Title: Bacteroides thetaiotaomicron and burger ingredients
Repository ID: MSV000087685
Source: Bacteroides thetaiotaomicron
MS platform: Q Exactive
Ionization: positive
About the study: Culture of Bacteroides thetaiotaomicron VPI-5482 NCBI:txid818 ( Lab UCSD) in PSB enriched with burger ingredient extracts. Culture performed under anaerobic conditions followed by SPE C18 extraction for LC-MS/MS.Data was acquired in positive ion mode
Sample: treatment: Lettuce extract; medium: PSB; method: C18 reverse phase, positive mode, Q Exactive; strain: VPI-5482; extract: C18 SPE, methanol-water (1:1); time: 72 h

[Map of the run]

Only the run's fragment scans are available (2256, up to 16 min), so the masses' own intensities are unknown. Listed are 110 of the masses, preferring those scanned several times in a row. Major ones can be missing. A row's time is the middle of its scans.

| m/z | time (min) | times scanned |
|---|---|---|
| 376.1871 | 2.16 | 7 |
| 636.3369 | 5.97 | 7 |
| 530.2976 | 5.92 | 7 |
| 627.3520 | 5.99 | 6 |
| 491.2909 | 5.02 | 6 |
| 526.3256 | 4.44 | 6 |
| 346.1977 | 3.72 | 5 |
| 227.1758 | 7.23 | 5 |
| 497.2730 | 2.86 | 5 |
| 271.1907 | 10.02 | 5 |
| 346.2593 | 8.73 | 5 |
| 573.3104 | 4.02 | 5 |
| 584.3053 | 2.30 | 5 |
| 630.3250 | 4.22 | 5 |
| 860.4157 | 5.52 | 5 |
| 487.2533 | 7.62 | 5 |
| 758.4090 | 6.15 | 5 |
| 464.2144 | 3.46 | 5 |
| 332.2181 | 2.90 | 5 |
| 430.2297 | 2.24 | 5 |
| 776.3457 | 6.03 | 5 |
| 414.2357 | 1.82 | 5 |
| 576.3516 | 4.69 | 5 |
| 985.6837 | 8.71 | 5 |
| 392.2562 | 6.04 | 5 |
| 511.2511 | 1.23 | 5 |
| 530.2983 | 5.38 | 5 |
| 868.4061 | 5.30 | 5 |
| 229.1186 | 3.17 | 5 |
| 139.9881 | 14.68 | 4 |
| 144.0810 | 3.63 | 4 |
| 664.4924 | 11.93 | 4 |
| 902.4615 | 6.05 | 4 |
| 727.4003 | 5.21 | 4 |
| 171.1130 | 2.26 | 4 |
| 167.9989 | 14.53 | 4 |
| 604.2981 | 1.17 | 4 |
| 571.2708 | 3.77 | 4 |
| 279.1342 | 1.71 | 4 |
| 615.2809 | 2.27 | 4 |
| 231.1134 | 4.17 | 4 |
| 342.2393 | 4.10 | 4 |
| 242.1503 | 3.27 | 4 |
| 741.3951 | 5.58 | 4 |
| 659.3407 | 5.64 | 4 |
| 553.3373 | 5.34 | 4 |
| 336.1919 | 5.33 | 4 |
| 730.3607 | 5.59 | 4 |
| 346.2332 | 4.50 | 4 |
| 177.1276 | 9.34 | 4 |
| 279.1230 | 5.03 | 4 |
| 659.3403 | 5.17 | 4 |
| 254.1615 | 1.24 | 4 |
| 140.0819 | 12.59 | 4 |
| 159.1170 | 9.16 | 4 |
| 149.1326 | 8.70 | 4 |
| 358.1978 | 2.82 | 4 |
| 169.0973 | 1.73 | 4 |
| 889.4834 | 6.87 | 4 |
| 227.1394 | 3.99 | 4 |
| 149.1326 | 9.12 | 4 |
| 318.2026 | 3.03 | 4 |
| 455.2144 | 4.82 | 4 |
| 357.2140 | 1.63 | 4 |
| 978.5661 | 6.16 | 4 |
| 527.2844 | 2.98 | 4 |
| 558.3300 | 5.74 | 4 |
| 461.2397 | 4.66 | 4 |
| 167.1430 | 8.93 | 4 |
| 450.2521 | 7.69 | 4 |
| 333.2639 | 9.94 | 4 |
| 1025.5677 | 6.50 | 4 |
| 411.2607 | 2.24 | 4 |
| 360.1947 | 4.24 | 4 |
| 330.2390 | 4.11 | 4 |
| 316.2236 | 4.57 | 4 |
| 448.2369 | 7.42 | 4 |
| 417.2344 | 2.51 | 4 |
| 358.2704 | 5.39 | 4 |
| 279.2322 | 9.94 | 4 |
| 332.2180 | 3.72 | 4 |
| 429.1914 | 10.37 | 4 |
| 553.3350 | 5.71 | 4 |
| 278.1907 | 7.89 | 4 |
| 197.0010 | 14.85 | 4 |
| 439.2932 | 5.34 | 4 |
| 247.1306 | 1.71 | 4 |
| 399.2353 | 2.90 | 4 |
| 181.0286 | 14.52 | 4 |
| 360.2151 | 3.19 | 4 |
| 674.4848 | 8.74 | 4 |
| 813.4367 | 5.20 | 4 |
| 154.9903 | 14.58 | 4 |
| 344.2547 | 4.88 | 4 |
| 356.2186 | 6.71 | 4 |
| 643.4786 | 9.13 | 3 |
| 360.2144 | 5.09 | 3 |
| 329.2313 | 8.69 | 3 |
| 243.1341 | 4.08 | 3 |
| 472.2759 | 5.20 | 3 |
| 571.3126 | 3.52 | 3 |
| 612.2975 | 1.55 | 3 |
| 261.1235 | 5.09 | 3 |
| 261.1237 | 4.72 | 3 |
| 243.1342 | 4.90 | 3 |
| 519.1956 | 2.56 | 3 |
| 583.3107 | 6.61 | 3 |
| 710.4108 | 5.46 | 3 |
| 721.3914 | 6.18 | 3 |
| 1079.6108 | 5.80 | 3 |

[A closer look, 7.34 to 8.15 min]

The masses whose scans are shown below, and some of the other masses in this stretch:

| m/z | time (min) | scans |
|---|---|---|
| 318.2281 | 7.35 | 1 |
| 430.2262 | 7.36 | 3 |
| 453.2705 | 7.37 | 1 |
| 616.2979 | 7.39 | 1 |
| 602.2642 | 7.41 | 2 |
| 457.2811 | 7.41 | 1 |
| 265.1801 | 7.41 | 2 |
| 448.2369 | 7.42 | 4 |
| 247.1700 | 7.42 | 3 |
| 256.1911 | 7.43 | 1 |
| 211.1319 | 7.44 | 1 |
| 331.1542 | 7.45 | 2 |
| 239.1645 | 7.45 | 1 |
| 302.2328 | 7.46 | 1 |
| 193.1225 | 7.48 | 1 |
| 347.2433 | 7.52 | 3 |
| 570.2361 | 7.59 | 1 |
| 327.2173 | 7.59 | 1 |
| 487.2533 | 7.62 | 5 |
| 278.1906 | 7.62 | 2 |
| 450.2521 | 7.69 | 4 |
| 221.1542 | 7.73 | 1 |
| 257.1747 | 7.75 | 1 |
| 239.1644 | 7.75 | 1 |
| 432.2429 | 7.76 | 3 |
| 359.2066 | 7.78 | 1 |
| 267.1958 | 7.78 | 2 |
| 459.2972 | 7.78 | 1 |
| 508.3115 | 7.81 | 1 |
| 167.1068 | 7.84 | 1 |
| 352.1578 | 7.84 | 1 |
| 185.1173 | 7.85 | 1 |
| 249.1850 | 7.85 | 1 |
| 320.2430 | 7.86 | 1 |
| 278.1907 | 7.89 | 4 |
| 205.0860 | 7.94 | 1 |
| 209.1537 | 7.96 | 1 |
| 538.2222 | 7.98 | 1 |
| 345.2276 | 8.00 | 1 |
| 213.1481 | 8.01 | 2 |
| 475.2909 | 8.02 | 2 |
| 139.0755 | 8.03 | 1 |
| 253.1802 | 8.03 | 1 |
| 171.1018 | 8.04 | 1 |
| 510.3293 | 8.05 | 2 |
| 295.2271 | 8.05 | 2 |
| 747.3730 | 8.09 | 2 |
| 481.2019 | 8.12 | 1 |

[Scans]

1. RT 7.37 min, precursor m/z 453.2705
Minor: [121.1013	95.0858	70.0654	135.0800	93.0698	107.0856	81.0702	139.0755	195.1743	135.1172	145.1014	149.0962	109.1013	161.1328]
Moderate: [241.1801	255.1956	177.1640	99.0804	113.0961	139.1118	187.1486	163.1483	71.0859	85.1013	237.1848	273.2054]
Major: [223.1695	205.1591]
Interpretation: C21H41O10+; most likely C21H40O10 as [M+H]+. No structure assigned. (p = 0.78).
Peak formulas, by exact mass:
- 273.2054 = C15H29O4+ loss of C6H12O6
- 255.1956 = C15H27O3+ loss of C6H14O7
- 241.1801 = C14H25O3+
- 237.1848 = C15H25O2+
- 223.1695 = C14H23O2+
- 205.1591 = C14H21O+
- 195.1743 = C13H23O+
- 187.1486 = C14H19+
- 177.1640 = C13H21+
- 163.1483 = C12H19+
- 149.0962 = C10H13O+
- 145.1014 = C11H13+
- 139.1118 = C9H15O+
- 139.0755 = C8H11O2+
- 135.1172 = C10H15+
- 135.0800 = C9H11O+
- 121.1013 = C9H13+
- 113.0961 = C7H13O+
- 107.0856 = C8H11+
- 99.0804 = C6H11O+
- 95.0858 = C7H11+
- 93.0698 = C7H9+
- 85.1013 = C6H13+
- 81.0702 = C6H9+
- 71.0859 = C5H11+

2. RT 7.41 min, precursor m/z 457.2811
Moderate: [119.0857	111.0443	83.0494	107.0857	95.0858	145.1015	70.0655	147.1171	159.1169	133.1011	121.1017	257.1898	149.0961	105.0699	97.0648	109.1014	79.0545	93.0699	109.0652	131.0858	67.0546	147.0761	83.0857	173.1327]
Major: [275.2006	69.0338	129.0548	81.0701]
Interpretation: By mass alone: 173.1327 C13H17+, 159.1169 C12H15+, 149.0961 C10H13O+, 147.1171 C11H15+, 147.0761 C5H11N2O3+, 145.1015 C11H13+, 133.1011 C10H13+, 131.0858 C10H11+, 129.0548 C6H9O3+, 121.1017 C9H13+, 119.0857 C9H11+, 111.0443 C6H7O2+, 109.1014 C8H13+, 109.0652 C7H9O+, 107.0857 C8H11+, 105.0699 C8H9+, 97.0648 C6H9O+, 95.0858 C7H11+, 93.0699 C7H9+, 83.0857 C6H11+, 83.0494 C5H7O+, 81.0701 C6H9+, 79.0545 C6H7+, 70.0655 C4H8N+, 69.0338 C4H5O+, 67.0546 C5H7+. Tentative formulas, best first: C25H37N4O4+, score 0.36.

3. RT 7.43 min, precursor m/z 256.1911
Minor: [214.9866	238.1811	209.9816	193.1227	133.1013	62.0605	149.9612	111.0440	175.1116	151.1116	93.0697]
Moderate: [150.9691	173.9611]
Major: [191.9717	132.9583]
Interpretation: The ion is C14H26NO3+. This ion alone may not settle the call. Some main peaks are unassigned, so the spectrum may be mixed.

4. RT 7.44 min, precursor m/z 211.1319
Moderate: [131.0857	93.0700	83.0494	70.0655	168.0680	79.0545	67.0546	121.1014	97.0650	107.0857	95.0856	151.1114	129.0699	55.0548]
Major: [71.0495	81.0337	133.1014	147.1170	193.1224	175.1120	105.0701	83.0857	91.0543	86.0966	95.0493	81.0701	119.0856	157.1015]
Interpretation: Mass differences fit H2O to 193.1224, C2H4O2 to 151.1114, CH2O2 + H2O to 147.1170. By mass alone: 151.1114 C10H15O+, 147.1170 C11H15+, 133.1014 C10H13+, 121.1014 C9H13+, 119.0856 C9H11+, 107.0857 C8H11+, 105.0701 C8H9+, 97.0650 C6H9O+, 95.0856 C7H11+, 95.0493 C6H7O+, 93.0700 C7H9+, 91.0543 C7H7+, 86.0966 C5H12N+, 83.0857 C6H11+, 83.0494 C5H7O+, 81.0701 C6H9+, 81.0337 C5H5O+, 79.0545 C6H7+, 71.0495 C4H7O+, 67.0546 C5H7+.

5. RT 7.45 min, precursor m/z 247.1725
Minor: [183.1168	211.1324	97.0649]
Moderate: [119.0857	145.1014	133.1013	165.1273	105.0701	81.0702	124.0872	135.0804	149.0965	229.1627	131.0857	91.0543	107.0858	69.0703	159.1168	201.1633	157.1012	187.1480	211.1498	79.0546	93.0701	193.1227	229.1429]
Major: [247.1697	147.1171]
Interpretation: Mass differences fit H2O to 229.1627. By mass alone: 69.0703 C5H9+.

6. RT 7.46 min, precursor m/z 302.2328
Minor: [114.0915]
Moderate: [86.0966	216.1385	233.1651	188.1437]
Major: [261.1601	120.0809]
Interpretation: By mass alone: 86.0966 C5H12N+.

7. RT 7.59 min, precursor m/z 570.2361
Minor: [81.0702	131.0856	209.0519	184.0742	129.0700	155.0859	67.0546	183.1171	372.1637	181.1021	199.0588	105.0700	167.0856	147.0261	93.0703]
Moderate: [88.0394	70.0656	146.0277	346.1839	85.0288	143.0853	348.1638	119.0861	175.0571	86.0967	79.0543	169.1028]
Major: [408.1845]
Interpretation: Mass differences fit C6H10O5 to 408.1845. By mass alone: 155.0859 C12H11+, 143.0853 C11H11+, 131.0856 C10H11+, 129.0700 C10H9+, 119.0861 C9H11+, 105.0700 C8H9+, 93.0703 C7H9+, 88.0394 C3H6NO2+, 86.0967 C5H12N+, 85.0288 C4H5O2+, 81.0702 C6H9+, 79.0543 C6H7+, 70.0656 C4H8N+, 67.0546 C5H7+.

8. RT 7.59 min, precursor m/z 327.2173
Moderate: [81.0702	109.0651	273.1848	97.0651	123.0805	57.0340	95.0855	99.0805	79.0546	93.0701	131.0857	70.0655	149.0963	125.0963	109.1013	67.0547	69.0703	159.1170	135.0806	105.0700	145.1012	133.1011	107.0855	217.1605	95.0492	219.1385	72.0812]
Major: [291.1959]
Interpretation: Mass differences fit 2 H2O to 291.1959, 3 H2O to 273.1848. By mass alone: 149.0963 C10H13O+, 135.0806 C9H11O+, 133.1011 C10H13+, 125.0963 C8H13O+, 123.0805 C8H11O+, 109.1013 C8H13+, 109.0651 C7H9O+, 107.0855 C8H11+, 105.0700 C8H9+, 99.0805 C6H11O+, 97.0651 C6H9O+, 95.0855 C7H11+, 95.0492 C6H7O+, 93.0701 C7H9+, 81.0702 C6H9+, 79.0546 C6H7+, 72.0812 C4H10N+, 70.0655 C4H8N+, 69.0703 C5H9+, 67.0547 C5H7+, 57.0340 C3H5O+.

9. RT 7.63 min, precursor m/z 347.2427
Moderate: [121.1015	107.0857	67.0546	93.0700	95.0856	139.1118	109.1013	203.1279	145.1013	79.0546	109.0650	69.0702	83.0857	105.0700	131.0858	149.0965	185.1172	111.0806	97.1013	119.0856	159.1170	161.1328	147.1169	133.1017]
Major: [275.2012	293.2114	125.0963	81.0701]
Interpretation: C18H35O6+; most likely C18H34O6 as [M+H]+. No structure assigned. (p = 0.94).
Peak formulas, by exact mass:
- 293.2114 = C18H29O3+ loss of 3 H2O
- 275.2012 = C18H27O2+
- 203.1279 = C10H19O4+ loss of C8H16O2
- 185.1172 = C10H17O3+ loss of C8H18O3
- 161.1328 = C12H17+
- 159.1170 = C12H15+
- 149.0965 = C10H13O+
- 147.1169 = C11H15+
- 145.1013 = C11H13+
- 139.1118 = C9H15O+
- 133.1017 = C10H13+
- 131.0858 = C10H11+
- 125.0963 = C8H13O+
- 121.1015 = C9H13+
- 119.0856 = C9H11+
- 111.0806 = C7H11O+
- 109.1013 = C8H13+
- 109.0650 = C7H9O+
- 107.0857 = C8H11+
- 105.0700 = C8H9+
- 97.1013 = C7H13+
- 95.0856 = C7H11+
- 93.0700 = C7H9+
- 83.0857 = C6H11+
- 81.0701 = C6H9+
- 79.0546 = C6H7+
- 69.0702 = C5H9+
- 67.0546 = C5H7+

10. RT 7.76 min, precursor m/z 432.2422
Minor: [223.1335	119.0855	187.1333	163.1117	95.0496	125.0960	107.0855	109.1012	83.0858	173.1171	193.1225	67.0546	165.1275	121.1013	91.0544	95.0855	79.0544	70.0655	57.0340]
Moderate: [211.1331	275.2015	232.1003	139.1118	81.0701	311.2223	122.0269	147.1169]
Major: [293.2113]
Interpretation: C21H38NO6S+; most likely C21H37NO6S as [M+H]+. No structure assigned. (p = 0.72).
Peak formulas, by exact mass:
- 311.2223 = C18H31O4+ loss of C3H7NO2S
- 293.2113 = C18H29O3+ loss of C3H9NO3S
- 275.2015 = C18H27O2+
- 232.1003 = C10H18NO3S+
- 223.1335 = C13H19O3+
- 211.1331 = C12H19O3+
- 193.1225 = C12H17O2+
- 187.1333 = C10H19O3+
- 173.1171 = C9H17O3+
- 165.1275 = C11H17O+
- 163.1117 = C11H15O+
- 147.1169 = C11H15+
- 139.1118 = C9H15O+
- 125.0960 = C8H13O+
- 122.0269 = C3H8NO2S+
- 121.1013 = C9H13+
- 119.0855 = C9H11+
- 109.1012 = C8H13+
- 107.0855 = C8H11+
- 95.0855 = C7H11+
- 95.0496 = C6H7O+
- 91.0544 = C7H7+
- 83.0858 = C6H11+
- 81.0701 = C6H9+
- 79.0544 = C6H7+
- 70.0655 = C4H8N+
- 67.0546 = C5H7+
- 57.0340 = C3H5O+

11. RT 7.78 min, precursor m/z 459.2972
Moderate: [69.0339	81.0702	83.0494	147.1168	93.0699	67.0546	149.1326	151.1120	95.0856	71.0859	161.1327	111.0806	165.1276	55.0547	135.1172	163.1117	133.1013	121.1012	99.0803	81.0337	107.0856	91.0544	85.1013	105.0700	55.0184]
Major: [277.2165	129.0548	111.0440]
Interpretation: Tentative formulas, best first: C25H39N4O4+, score 0.54; C24H43O8+, score 0.13. The first would be C25H38N4O4 as [M+H]+. Under C25H39N4O4+: peaks explained: 277.2165 C18H29O2+, 165.1276 C11H17O+, 163.1117 C11H15O+, 161.1327 C12H17+, 151.1120 C10H15O+, 149.1326 C11H17+, 147.1168 C11H15+, 135.1172 C10H15+, 133.1013 C10H13+, 129.0548 C6H9O3+, 121.1012 C9H13+, 111.0806 C7H11O+, 111.0440 C6H7O2+, 107.0856 C8H11+, 105.0700 C8H9+, 99.0803 C6H11O+, 95.0856 C7H11+, 93.0699 C7H9+, 91.0544 C7H7+, 85.1013 C6H13+, 83.0494 C5H7O+, 81.0702 C6H9+, 81.0337 C5H5O+, 71.0859 C5H11+, 69.0339 C4H5O+, 67.0546 C5H7+, 55.0547 C4H7+, 55.0184 C3H3O+.

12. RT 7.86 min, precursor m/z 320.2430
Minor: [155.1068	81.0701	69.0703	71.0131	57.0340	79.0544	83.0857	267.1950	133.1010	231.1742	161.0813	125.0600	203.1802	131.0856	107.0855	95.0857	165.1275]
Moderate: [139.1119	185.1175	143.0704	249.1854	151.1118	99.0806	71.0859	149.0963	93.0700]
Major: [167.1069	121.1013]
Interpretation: A weak lead: FA 16:1;O3, C16H30O5, [M+NH4]+. (p = 0.69).
Peak formulas, by exact mass:
- 267.1950 = C16H27O3+ loss of 2 H2O + NH3
- 249.1854 = C16H25O2+
- 231.1742 = C16H23O+
- 203.1802 = C15H23+
- 167.1069 = C10H15O2+
- 165.1275 = C11H17O+
- 161.0813 = C7H13O4+ loss of C9H21NO
- 155.1068 = C9H15O2+
- 151.1118 = C10H15O+
- 149.0963 = C10H13O+
- 143.0704 = C7H11O3+
- 139.1119 = C9H15O+
- 133.1010 = C10H13+
- 131.0856 = C10H11+
- 125.0600 = C7H9O2+
- 121.1013 = C9H13+
- 107.0855 = C8H11+
- 99.0806 = C6H11O+
- 95.0857 = C7H11+
- 93.0700 = C7H9+
- 83.0857 = C6H11+
- 81.0701 = C6H9+
- 79.0544 = C6H7+
- 71.0859 = C5H11+
- 71.0131 = C3H3O2+
- 69.0703 = C5H9+
- 57.0340 = C3H5O+

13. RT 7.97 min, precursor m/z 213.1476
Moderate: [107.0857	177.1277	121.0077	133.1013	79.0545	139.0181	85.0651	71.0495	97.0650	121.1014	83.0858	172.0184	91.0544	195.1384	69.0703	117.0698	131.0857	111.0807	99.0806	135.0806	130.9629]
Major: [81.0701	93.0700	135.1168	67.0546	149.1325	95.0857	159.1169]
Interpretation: Mass differences fit 3 H2O to 159.1169, CH2O2 + H2O to 149.1325. By mass alone: 149.1325 C11H17+, 135.1168 C10H15+, 121.1014 C9H13+, 111.0807 C7H11O+, 107.0857 C8H11+, 99.0806 C6H11O+, 97.0650 C6H9O+, 95.0857 C7H11+, 93.0700 C7H9+, 85.0651 C5H9O+, 83.0858 C6H11+, 81.0701 C6H9+, 79.0545 C6H7+, 71.0495 C4H7O+, 69.0703 C5H9+, 67.0546 C5H7+.

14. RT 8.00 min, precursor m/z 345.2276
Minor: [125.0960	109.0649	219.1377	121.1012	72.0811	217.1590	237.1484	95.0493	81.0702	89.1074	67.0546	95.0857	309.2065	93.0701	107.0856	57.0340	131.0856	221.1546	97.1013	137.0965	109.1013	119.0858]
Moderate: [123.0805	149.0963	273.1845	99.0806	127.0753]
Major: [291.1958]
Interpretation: C18H33O6+; most likely C18H32O6 as [M+H]+. No structure assigned. (p = 0.96).
Peak formulas, by exact mass:
- 309.2065 = C18H29O4+ loss of 2 H2O
- 291.1958 = C18H27O3+ loss of 3 H2O
- 273.1845 = C18H25O2+
- 217.1590 = C15H21O+
- 149.0963 = C10H13O+
- 137.0965 = C9H13O+
- 131.0856 = C10H11+
- 127.0753 = C7H11O2+
- 125.0960 = C8H13O+
- 123.0805 = C8H11O+
- 121.1012 = C9H13+
- 119.0858 = C9H11+
- 109.1013 = C8H13+
- 109.0649 = C7H9O+
- 107.0856 = C8H11+
- 99.0806 = C6H11O+
- 97.1013 = C7H13+
- 95.0857 = C7H11+
- 95.0493 = C6H7O+
- 93.0701 = C7H9+
- 81.0702 = C6H9+
- 67.0546 = C5H7+
- 57.0340 = C3H5O+
Structure candidates for C18H32O6 [M+H]+, most likely first:
- 0.08 delta14-9-PhytoF, CCC(O)C=CC(O)C1CC(O)C(CCCCCCCC(=O)O)O1
- 0.05 FA 18:2+4O, CCC(O)C1CC(O)C(C=CC(O)CCCCCCCC(=O)O)O1
- 0.04 delta14-10-PhytoF, CCC(O)C=CC1OC(C(O)CCCCCCCC(=O)O)CC1O
- 0.83 not listed

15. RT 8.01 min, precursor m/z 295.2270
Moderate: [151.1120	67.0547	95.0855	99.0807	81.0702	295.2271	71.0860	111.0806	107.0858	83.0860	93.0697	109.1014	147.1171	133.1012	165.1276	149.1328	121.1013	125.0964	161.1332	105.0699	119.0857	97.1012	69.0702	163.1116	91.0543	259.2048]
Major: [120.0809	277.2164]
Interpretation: Mass differences fit H2O to 277.2164, 2 H2O to 259.2048. By mass alone: 165.1276 C11H17O+, 163.1116 C11H15O+, 151.1120 C10H15O+, 149.1328 C11H17+, 147.1171 C11H15+, 133.1012 C10H13+, 125.0964 C8H13O+, 121.1013 C9H13+, 119.0857 C9H11+, 111.0806 C7H11O+, 109.1014 C8H13+, 107.0858 C8H11+, 105.0699 C8H9+, 99.0807 C6H11O+, 97.1012 C7H13+, 95.0855 C7H11+, 93.0697 C7H9+, 91.0543 C7H7+, 83.0860 C6H11+, 81.0702 C6H9+, 71.0860 C5H11+, 69.0702 C5H9+, 67.0547 C5H7+.

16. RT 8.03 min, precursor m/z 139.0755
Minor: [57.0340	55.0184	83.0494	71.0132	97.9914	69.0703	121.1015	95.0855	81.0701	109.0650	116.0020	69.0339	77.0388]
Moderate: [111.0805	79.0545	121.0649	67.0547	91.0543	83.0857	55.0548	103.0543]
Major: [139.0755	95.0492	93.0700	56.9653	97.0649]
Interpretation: The ion is C8H11O2+. (p = 1.00).
Peak formulas, by exact mass:
- 139.0755 = precursor
- 121.0649 = C8H9O+ loss of H2O
- 111.0805 = C7H11O+ loss of CO
- 103.0543 = C8H7+ loss of 2 H2O
- 97.0649 = C6H9O+ loss of C2H2O
- 95.0492 = C6H7O+ loss of C2H4O
- 93.0700 = C7H9+ loss of CH2O2
- 91.0543 = C7H7+ loss of CH4O2
- 83.0857 = C6H11+ loss of C2O2
- 83.0494 = C5H7O+ loss of C3H4O
- 79.0545 = C6H7+ loss of C2H4O2
- 71.0132 = C3H3O2+ loss of C5H8
- 69.0703 = C5H9+ loss of C3H2O2
- 67.0547 = C5H7+ loss of C3H4O2
- 57.0340 = C3H5O+ loss of C5H6O
- 55.0548 = C4H7+ loss of C4H4O2
- 55.0184 = C3H3O+ loss of C5H8O

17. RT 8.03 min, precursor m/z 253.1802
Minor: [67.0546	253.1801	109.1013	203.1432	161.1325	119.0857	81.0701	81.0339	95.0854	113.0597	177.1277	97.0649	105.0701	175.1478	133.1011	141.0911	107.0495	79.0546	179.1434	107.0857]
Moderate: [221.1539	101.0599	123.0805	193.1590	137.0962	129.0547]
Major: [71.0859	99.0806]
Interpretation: A weak lead: FA 14:3;O methyl ester, C15H24O3, [M+H]+. (p = 0.74).
Peak formulas, by exact mass:
- 253.1801 = precursor
- 221.1539 = C14H21O2+ loss of CH4O
- 203.1432 = C14H19O+
- 193.1590 = C13H21O+ loss of C2H4O2
- 179.1434 = C12H19O+ loss of C3H6O2
- 177.1277 = C12H17O+ loss of C3H8O2
- 175.1478 = C13H19+ loss of C2H6O3
- 161.1325 = C12H17+ loss of C3H8O3
- 141.0911 = C8H13O2+ loss of C7H12O
- 137.0962 = C9H13O+ loss of C6H12O2
- 133.1011 = C10H13+ loss of C5H12O3
- 129.0547 = C6H9O3+ loss of C9H16
- 123.0805 = C8H11O+ loss of C7H14O2
- 119.0857 = C9H11+ loss of C6H14O3
- 113.0597 = C6H9O2+ loss of C9H16O
- 109.1013 = C8H13+ loss of C7H12O3
- 107.0857 = C8H11+ loss of C7H14O3
- 107.0495 = C7H7O+ loss of C8H18O2
- 105.0701 = C8H9+ loss of C7H16O3
- 101.0599 = C5H9O2+ loss of C10H16O
- 99.0806 = C6H11O+ loss of C9H14O2
- 97.0649 = C6H9O+ loss of C9H16O2
- 95.0854 = C7H11+ loss of C8H14O3
- 81.0701 = C6H9+ loss of C9H16O3
- 81.0339 = C5H5O+ loss of C10H20O2
- 79.0546 = C6H7+ loss of C9H18O3
- 71.0859 = C5H11+ loss of C10H14O3
- 67.0546 = C5H7+ loss of C10H18O3

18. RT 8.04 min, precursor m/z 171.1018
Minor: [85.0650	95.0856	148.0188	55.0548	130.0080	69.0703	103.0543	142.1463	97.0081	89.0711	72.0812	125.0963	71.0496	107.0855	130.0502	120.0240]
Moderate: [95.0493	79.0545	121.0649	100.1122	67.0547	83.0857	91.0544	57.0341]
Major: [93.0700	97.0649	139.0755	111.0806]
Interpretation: C9H15O3+; most likely C9H14O3 as [M+H]+. No structure assigned. (p = 0.77).
Peak formulas, by exact mass:
- 139.0755 = C8H11O2+ loss of CH4O
- 125.0963 = C8H13O+ loss of CH2O2
- 121.0649 = C8H9O+
- 111.0806 = C7H11O+ loss of C2H4O2
- 107.0855 = C8H11+ loss of CH2O2 + H2O
- 103.0543 = C8H7+
- 97.0649 = C6H9O+ loss of C3H6O2
- 95.0856 = C7H11+ loss of C2H4O3
- 95.0493 = C6H7O+ loss of C3H8O2
- 93.0700 = C7H9+ loss of C2H6O3
- 91.0544 = C7H7+
- 85.0650 = C5H9O+ loss of C4H6O2
- 83.0857 = C6H11+ loss of C3H4O3
- 79.0545 = C6H7+ loss of C3H8O3
- 71.0496 = C4H7O+ loss of C5H8O2
- 69.0703 = C5H9+ loss of C4H6O3
- 67.0547 = C5H7+ loss of C4H8O3
- 57.0341 = C3H5O+ loss of C6H10O2
- 55.0548 = C4H7+ loss of C5H8O3

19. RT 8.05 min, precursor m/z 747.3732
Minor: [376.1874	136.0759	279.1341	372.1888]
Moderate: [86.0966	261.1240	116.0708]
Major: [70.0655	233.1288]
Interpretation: The ion is C39H51N6O9+. (p = 0.98).
Peak formulas, by exact mass:
- 376.1874 = C19H26N3O5+
- 279.1341 = C14H19N2O4+
- 261.1240 = C14H17N2O3+
- 233.1288 = C13H17N2O2+
- 136.0759 = C8H10NO+
- 116.0708 = C5H10NO2+
- 86.0966 = C5H12N+
- 70.0655 = C4H8N+

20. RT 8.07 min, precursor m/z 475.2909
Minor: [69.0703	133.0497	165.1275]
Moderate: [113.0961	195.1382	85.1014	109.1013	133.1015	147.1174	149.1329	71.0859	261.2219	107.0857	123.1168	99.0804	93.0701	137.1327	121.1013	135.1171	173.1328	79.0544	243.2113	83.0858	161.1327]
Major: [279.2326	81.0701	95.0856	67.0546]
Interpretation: Tentative formulas, best first: C24H43O9+, score 0.87. The first would be C24H42O9 as [M+H]+. Under C24H43O9+: assigned ions: 279.2326 C18H31O2+, 261.2219 C18H29O+, 243.2113 C18H27+, 195.1382 C12H19O2+, 173.1328 C13H17+, 165.1275 C11H17O+, 161.1327 C12H17+, 149.1329 C11H17+, 147.1174 C11H15+, 137.1327 C10H17+, 135.1171 C10H15+, 133.1015 C10H13+, 133.0497 C5H9O4+, 123.1168 C9H15+, 121.1013 C9H13+, 113.0961 C7H13O+, 109.1013 C8H13+, 107.0857 C8H11+, 99.0804 C6H11O+, 95.0856 C7H11+, 93.0701 C7H9+, 85.1014 C6H13+, 83.0858 C6H11+, 81.0701 C6H9+, 79.0544 C6H7+, 71.0859 C5H11+, 69.0703 C5H9+, 67.0546 C5H7+.

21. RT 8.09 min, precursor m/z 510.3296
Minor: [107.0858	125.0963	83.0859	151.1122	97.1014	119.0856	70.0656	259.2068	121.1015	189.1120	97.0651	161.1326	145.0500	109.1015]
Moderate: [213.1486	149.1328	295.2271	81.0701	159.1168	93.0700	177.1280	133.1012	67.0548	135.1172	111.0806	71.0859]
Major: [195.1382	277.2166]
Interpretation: C24H48NO10+; most likely C24H44O10 as [M+NH4]+. No structure assigned. (p = 0.98).
Peak formulas, by exact mass:
- 277.2166 = C18H29O2+
- 259.2068 = C18H27O+
- 213.1486 = C12H21O3+
- 195.1382 = C12H19O2+
- 189.1120 = C9H17O4+
- 177.1280 = C12H17O+
- 161.1326 = C12H17+
- 159.1168 = C12H15+
- 151.1122 = C10H15O+
- 149.1328 = C11H17+
- 145.0500 = C6H9O4+
- 135.1172 = C10H15+
- 133.1012 = C10H13+
- 125.0963 = C8H13O+
- 121.1015 = C9H13+
- 119.0856 = C9H11+
- 111.0806 = C7H11O+
- 109.1015 = C8H13+
- 107.0858 = C8H11+
- 97.1014 = C7H13+
- 97.0651 = C6H9O+
- 93.0700 = C7H9+
- 83.0859 = C6H11+
- 81.0701 = C6H9+
- 71.0859 = C5H11+
- 67.0548 = C5H7+

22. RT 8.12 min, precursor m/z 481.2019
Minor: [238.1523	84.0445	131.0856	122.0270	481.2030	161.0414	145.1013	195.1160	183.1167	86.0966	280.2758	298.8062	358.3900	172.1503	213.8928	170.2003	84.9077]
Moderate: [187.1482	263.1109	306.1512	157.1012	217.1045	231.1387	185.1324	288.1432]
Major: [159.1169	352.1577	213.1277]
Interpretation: Level 3: related to the [M+H]+ ion of a known compound, C=C1CCC2C(CSCC(NC(=O)CCC(N)C(=O)O)C(=O)NCC(=O)O)C(=O)OC2C2C(=C)CCC12, with -C2H3NO (-57.0215 Da). Ion C23H33N2O7S+, neutral C23H32N2O7S. Treat the relationship as a lead only.
Peak formulas, by exact mass:
- 481.2030 = precursor
- 352.1577 = C18H26NO4S+ loss of C5H7NO3
- 263.1109 = C15H19O2S+
- 231.1387 = C15H19O2+
- 217.1045 = C14H17S+
- 213.1277 = C15H17O+
- 195.1160 = C7H19N2O2S+
- 187.1482 = C14H19+
- 185.1324 = C14H17+
- 183.1167 = C14H15+
- 161.0414 = C10H9S+
- 159.1169 = C12H15+
- 157.1012 = C12H13+
- 145.1013 = C11H13+
- 131.0856 = C10H11+
- 122.0270 = C3H8NO2S+
- 84.0445 = C4H6NO+

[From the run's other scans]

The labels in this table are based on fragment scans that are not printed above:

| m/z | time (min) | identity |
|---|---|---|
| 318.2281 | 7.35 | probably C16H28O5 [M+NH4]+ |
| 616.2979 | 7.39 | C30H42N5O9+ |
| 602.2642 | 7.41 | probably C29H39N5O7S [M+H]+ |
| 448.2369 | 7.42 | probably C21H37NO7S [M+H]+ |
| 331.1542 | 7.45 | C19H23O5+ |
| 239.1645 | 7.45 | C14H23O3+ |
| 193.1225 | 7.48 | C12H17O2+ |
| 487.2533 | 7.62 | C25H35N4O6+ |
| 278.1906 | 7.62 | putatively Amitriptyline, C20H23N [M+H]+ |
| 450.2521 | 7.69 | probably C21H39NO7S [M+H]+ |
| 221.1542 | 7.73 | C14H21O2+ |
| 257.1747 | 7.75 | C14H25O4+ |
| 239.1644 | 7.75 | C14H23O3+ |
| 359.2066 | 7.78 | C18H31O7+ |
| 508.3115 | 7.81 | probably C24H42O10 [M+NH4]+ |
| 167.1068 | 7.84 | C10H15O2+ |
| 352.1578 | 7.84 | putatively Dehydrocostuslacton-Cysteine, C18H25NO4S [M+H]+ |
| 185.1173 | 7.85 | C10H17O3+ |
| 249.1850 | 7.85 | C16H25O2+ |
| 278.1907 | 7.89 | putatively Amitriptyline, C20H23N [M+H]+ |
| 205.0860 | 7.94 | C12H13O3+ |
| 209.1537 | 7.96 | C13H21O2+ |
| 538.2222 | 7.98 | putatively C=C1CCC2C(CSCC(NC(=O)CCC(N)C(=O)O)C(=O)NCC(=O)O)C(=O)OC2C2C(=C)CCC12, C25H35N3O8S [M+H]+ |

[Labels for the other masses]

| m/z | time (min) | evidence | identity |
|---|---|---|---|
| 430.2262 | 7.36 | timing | probably [M+H-H2O]+ of the molecule that gives 448.2369 (C21H37NO7S) |
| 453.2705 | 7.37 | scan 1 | probably C21H40O10 [M+H]+ |
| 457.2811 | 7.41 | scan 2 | unassigned |
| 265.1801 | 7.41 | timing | probably [M+H-2H2O]+ of the molecule that gives 318.2281 (C16H28O5) |
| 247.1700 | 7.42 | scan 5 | unassigned |
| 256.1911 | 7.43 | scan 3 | probably C14H26NO3+ (the spectrum may be mixed) |
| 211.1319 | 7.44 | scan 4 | unassigned |
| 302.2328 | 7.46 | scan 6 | unassigned |
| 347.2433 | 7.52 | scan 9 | probably C18H34O6 [M+H]+ |
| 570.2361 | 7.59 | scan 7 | unassigned |
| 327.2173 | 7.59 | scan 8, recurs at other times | unassigned (perhaps background, or a peak's tail) |
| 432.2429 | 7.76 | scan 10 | probably C21H37NO6S [M+H]+ |
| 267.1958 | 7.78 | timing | probably [M+H-2H2O]+ of the molecule that gives 320.2430 (tentatively FA 16:1;O3) |
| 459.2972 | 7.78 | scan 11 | unassigned |
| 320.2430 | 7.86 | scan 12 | tentatively FA 16:1;O3, C16H30O5 [M+NH4]+ |
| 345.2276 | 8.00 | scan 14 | probably C18H32O6 [M+H]+ |
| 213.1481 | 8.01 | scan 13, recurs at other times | unassigned (perhaps background, or a peak's tail) |
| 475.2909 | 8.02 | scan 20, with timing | probably [M+H-H2O]+ of the molecule that gives 510.3293 (C24H44O10) |
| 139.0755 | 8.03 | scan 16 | C8H11O2+ |
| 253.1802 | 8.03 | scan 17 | tentatively FA 14:3;O methyl ester, C15H24O3 [M+H]+ |
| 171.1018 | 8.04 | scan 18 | probably C9H14O3 [M+H]+ |
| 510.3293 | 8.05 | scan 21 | probably C24H44O10 [M+NH4]+ |
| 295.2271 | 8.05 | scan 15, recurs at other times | unassigned (perhaps background, or a peak's tail) |
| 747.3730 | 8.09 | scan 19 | C39H51N6O9+ |
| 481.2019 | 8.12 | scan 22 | probably C23H32N2O7S [M+H]+ |

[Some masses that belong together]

- At 7.35 min, 2 masses probably come from one molecule, C16H28O5: 318.2281 [M+NH4]+ and 265.1801 [M+H-2H2O]+.
- At 7.42 min, 2 masses probably come from one molecule, C21H37NO7S: 448.2369 [M+H]+ and 430.2262 [M+H-H2O]+.
- At 7.86 min, 2 masses probably come from one molecule, tentatively FA 16:1;O3 (C16H30O5): 320.2430 [M+NH4]+ and 267.1958 [M+H-2H2O]+.
- At 8.05 min, 2 masses probably come from one molecule, C24H44O10: 510.3293 [M+NH4]+ and 475.2909 [M+H-H2O]+.